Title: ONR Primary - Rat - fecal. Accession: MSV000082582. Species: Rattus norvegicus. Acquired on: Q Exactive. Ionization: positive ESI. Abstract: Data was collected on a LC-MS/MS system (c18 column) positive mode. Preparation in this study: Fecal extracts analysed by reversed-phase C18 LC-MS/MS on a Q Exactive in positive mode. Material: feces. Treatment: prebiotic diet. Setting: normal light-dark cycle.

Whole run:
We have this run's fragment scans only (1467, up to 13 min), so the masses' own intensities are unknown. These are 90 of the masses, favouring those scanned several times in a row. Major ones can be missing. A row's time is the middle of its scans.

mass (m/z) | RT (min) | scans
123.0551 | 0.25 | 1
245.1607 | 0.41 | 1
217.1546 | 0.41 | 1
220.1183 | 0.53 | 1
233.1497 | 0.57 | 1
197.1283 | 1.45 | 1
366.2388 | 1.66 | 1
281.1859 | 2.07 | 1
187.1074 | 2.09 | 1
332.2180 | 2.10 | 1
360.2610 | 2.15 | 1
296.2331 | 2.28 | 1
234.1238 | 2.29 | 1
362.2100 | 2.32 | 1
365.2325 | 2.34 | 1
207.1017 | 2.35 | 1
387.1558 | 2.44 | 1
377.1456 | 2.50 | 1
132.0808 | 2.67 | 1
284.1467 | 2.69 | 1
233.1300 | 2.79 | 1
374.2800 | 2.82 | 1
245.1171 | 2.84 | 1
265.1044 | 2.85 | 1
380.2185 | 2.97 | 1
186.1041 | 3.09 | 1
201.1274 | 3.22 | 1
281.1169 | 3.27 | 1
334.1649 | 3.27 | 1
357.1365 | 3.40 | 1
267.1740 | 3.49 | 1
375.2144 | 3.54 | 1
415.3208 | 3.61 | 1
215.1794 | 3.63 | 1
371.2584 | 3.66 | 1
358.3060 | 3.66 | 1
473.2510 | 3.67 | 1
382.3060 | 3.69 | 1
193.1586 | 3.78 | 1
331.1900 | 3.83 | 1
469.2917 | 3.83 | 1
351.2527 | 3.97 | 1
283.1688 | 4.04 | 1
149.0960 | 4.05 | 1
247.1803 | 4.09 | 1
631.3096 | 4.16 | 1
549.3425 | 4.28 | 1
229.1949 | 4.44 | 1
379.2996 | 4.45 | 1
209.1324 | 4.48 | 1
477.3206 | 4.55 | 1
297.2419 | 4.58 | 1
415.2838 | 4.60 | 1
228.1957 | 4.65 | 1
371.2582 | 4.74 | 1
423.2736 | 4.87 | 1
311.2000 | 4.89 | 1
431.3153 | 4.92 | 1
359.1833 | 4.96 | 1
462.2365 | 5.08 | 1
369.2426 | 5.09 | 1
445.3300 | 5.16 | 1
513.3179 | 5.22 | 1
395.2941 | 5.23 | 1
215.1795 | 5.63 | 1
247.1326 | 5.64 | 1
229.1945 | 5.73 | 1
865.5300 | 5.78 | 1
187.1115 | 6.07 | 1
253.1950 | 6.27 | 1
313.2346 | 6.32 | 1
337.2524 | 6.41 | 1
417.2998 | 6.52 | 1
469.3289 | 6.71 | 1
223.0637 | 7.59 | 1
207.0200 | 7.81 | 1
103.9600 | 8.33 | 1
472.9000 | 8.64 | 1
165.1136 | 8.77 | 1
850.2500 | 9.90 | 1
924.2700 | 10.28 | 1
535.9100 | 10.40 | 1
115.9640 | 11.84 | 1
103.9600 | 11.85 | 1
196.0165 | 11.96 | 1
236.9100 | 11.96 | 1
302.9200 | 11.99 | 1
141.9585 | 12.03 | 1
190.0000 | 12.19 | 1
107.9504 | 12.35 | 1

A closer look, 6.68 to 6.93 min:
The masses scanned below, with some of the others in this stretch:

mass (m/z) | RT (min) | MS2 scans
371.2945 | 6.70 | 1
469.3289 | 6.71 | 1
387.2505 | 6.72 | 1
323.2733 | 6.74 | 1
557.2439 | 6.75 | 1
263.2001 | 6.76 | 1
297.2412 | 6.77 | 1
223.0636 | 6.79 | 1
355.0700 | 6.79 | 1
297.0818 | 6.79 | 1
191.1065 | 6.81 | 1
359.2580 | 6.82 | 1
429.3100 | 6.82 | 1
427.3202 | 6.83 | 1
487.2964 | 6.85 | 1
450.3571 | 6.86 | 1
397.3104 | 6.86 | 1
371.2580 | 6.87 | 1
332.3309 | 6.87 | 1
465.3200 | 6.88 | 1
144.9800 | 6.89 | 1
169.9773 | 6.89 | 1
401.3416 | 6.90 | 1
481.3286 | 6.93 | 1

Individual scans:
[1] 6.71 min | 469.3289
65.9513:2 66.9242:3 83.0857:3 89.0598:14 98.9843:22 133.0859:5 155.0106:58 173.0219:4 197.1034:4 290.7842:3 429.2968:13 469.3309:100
Best ion formula, uncertain: C28H46NaO4+. The call may need more than this one scan.
Peaks:
  83.0857: C6H11+
  173.0219: C8H6NaO3+
  429.2968: C25H42NaO4+ (loss of C3H4)
  469.3309: precursor

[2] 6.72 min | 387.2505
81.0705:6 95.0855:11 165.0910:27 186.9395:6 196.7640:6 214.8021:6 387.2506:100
Best ion formula, uncertain: C22H36NaO4+.
Peaks:
  81.0705: C6H9+
  95.0855: C7H11+
  165.0910: C10H13O2+
  387.2506: precursor

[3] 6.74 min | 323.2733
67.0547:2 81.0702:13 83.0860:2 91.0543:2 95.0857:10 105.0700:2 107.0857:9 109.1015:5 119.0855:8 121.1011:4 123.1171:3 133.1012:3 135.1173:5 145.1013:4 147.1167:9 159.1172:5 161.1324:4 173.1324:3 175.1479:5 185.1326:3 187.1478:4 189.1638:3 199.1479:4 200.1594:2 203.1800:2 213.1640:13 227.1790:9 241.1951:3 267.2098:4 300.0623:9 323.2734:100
Best ion formula, uncertain: C24H35+.
Peaks:
  67.0547: C5H7+
  81.0702: C6H9+
  83.0860: C6H11+
  91.0543: C7H7+
  95.0857: C7H11+
  105.0700: C8H9+
  107.0857: C8H11+
  109.1015: C8H13+
  119.0855: C9H11+
  121.1011: C9H13+
  123.1171: C9H15+
  133.1012: C10H13+
  135.1173: C10H15+
  145.1013: C11H13+
  147.1167: C11H15+
  159.1172: C12H15+
  161.1324: C12H17+
  173.1324: C13H17+
  175.1479: C13H19+
  185.1326: C14H17+
  187.1478: C14H19+
  189.1638: C14H21+
  199.1479: C15H19+
  203.1800: C15H23+
  213.1640: C16H21+
  227.1790: C17H23+ (loss of C7H12)
  241.1951: C18H25+ (loss of C6H10)
  323.2734: precursor

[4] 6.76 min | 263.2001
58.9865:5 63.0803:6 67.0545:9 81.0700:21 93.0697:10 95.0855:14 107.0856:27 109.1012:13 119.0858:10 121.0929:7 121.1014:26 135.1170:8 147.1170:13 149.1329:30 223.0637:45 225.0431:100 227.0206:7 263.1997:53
Ion formula C17H27O2+; adduct and structure open.
Peaks:
  67.0545: C5H7+
  81.0700: C6H9+
  93.0697: C7H9+
  95.0855: C7H11+
  107.0856: C8H11+
  109.1012: C8H13+
  119.0858: C9H11+
  121.1014: C9H13+
  135.1170: C10H15+
  147.1170: C11H15+
  149.1329: C11H17+
  263.1997: precursor

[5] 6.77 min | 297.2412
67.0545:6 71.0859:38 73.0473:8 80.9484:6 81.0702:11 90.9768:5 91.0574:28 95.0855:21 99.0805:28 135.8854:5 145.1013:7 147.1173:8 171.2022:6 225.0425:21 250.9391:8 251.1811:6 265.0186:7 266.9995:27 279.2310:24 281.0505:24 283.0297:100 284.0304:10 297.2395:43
Best ion formula, uncertain: C18H33O3+. Some main peaks are unassigned, so the spectrum may be mixed.

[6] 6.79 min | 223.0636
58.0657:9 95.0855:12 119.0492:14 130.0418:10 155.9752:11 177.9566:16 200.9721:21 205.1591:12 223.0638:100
Likely inorganic or metal-containing ion. A better scan would help confirm this.

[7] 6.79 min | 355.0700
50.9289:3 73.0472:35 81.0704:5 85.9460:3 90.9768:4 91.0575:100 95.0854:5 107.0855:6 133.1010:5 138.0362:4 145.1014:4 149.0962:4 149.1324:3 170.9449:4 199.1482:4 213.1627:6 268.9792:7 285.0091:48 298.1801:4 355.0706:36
Likely siloxane background ion.

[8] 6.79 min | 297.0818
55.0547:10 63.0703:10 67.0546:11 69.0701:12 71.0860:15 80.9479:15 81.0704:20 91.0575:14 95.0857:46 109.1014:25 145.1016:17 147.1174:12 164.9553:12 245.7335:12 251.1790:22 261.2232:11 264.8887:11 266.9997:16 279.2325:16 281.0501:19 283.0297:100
Likely metal adduct ion. A better scan would help confirm this.

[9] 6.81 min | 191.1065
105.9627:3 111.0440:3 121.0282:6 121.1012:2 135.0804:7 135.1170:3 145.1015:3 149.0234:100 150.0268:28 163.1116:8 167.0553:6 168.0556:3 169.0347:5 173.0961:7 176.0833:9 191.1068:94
Ion formula C12H15O2+; adduct and structure open. A better scan would help confirm this. Some main peaks are unassigned, so the spectrum may be mixed.

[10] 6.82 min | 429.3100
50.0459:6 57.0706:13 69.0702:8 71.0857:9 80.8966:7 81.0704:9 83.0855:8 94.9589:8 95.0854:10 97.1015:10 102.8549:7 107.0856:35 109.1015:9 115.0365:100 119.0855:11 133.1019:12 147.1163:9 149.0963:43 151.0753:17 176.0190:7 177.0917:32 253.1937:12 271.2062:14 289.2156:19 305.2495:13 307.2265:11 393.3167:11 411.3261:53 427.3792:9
Fragments with one fitting formula: 149.0963 C10H13O+, 147.1163 C11H15+, 133.1019 C10H13+, 119.0855 C9H11+, 109.1015 C8H13+, 107.0856 C8H11+, 97.1015 C7H13+, 95.0854 C7H11+, 83.0855 C6H11+, 81.0704 C6H9+, 71.0857 C5H11+, 69.0702 C5H9+, 57.0706 C4H9+. Formula: undetermined. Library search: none.

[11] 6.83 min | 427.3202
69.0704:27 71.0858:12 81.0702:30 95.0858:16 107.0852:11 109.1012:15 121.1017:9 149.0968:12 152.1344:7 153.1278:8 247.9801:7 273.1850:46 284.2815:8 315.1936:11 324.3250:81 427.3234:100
Best ion formula, uncertain: C28H43O3+. A better scan would help confirm this.
Peaks:
  69.0704: C5H9+
  71.0858: C5H11+
  81.0702: C6H9+
  95.0858: C7H11+
  107.0852: C8H11+
  109.1012: C8H13+
  121.1017: C9H13+
  149.0968: C10H13O+
  153.1278: C10H17O+
  273.1850: C18H25O2+
  427.3234: precursor
Possible structures for C28H42O3 [M+H]+ (probability):
  13'-Hydroxy-gamma-tocotrienol, CC(=CCCC(C)=CCCC(C)=CCCC1(C)CCc2cc(O)c(C)c(C)c2O1)CO, p=0.12
  something else, p=0.88

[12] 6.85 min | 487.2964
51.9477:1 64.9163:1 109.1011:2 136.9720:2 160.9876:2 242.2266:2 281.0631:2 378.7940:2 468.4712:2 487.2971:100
Best ion formula, uncertain: C26H44N2NaO3S+. This ion alone may not settle the call.

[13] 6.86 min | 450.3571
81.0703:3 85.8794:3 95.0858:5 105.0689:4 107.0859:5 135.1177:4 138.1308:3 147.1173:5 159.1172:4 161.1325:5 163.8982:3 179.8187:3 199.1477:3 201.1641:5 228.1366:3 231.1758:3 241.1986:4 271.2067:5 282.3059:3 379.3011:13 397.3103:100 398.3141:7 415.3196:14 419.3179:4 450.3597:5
Ion C27H48NO4+, likely [M+NH4]+ of C27H44O4; structure open.
Peaks:
  95.0858: C7H11+
  107.0859: C8H11+
  147.1173: C11H15+
  159.1172: C12H15+
  161.1325: C12H17+
  201.1641: C15H21+
  379.3011: C27H39O+
  397.3103: C27H41O2+ (loss of 2 H2O + NH3)
  415.3196: C27H43O3+ (loss of H2O + NH3)
  450.3597: precursor
Possible structures for C27H44O4 [M+NH4]+ (probability):
  3beta,7alpha-Dihydroxy-5-cholestenoate, CC(CCCC(C)C1CCC2C3C(O)C=C4CC(O)CCC4(C)C3CCC12C)C(=O)O, p=0.24
  CC12CCC3C(C(CCCCCCCC(=O)O)CC4CC(=O)CCC43C)C1CCC2O, p=0.05
  something else, p=0.71

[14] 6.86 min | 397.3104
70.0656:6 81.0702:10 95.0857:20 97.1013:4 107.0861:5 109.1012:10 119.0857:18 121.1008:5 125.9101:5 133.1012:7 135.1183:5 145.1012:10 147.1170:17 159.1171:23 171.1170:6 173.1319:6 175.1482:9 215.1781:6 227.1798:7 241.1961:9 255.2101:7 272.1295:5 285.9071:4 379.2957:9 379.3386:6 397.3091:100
Fragments with one fitting formula: 173.1319 C13H17+, 171.1170 C13H15+, 159.1171 C12H15+, 147.1170 C11H15+, 145.1012 C11H13+, 133.1012 C10H13+, 121.1008 C9H13+, 119.0857 C9H11+, 109.1012 C8H13+, 107.0861 C8H11+, 97.1013 C7H13+, 95.0857 C7H11+, 81.0702 C6H9+, 70.0656 C4H8N+. Often a marker: 70.0656 (proline immonium); isomers are possible. Formula: undetermined. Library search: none.

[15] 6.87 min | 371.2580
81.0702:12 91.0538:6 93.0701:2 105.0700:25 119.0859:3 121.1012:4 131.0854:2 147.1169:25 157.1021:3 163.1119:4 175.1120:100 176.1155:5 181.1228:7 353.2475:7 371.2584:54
Ion formula C24H35O3+; adduct and structure open.
Peaks:
  81.0702: C6H9+
  91.0538: C7H7+
  105.0700: C8H9+
  147.1169: C11H15+
  175.1120: C12H15O+
  181.1228: C11H17O2+
  353.2475: C24H33O2+ (loss of H2O)
  371.2584: precursor

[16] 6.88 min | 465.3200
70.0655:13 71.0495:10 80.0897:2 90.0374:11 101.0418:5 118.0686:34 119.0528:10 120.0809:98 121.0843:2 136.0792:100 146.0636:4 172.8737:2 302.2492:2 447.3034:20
Fragments with one fitting formula: 120.0809 C8H10N+, 71.0495 C4H7O+, 70.0655 C4H8N+. Often a marker: 120.0809 (phenylalanine immonium); isomers are possible. Formula: undetermined. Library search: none.

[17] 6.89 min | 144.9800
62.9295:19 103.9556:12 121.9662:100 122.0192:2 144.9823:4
Likely inorganic or metal-containing ion. A better scan would help confirm this.

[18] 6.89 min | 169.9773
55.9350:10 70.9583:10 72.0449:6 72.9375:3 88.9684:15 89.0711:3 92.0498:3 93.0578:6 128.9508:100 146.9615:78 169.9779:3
Likely inorganic or metal-containing ion.

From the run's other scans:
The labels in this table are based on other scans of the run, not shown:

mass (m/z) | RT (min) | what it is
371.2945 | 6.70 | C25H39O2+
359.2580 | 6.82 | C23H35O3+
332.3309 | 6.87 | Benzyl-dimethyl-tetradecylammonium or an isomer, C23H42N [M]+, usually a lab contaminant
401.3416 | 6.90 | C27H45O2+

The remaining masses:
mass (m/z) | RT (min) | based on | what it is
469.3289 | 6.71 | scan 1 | tentatively C28H46NaO4+
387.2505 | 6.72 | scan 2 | tentatively C22H36NaO4+
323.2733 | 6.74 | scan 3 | tentatively C24H35+
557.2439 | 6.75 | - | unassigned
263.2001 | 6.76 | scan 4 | C17H27O2+
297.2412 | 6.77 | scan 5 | tentatively C18H33O3+ (the spectrum may be mixed)
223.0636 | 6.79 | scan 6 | probably an inorganic or metal-containing ion
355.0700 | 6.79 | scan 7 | probably a siloxane background ion
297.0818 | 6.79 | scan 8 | probably a metal adduct ion
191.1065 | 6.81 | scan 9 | probably C12H15O2+ (the spectrum may be mixed)
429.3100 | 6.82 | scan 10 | unassigned
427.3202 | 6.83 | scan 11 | tentatively C28H43O3+
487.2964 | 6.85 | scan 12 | tentatively C26H44N2NaO3S+
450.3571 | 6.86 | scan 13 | probably C27H44O4 [M+NH4]+
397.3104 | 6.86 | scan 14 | unassigned
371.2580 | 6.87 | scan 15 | C24H35O3+
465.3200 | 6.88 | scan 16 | unassigned
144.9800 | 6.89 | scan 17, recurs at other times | probably an inorganic or metal-containing ion (perhaps background, or a peak's tail)
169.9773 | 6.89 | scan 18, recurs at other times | probably an inorganic or metal-containing ion (perhaps background, or a peak's tail)
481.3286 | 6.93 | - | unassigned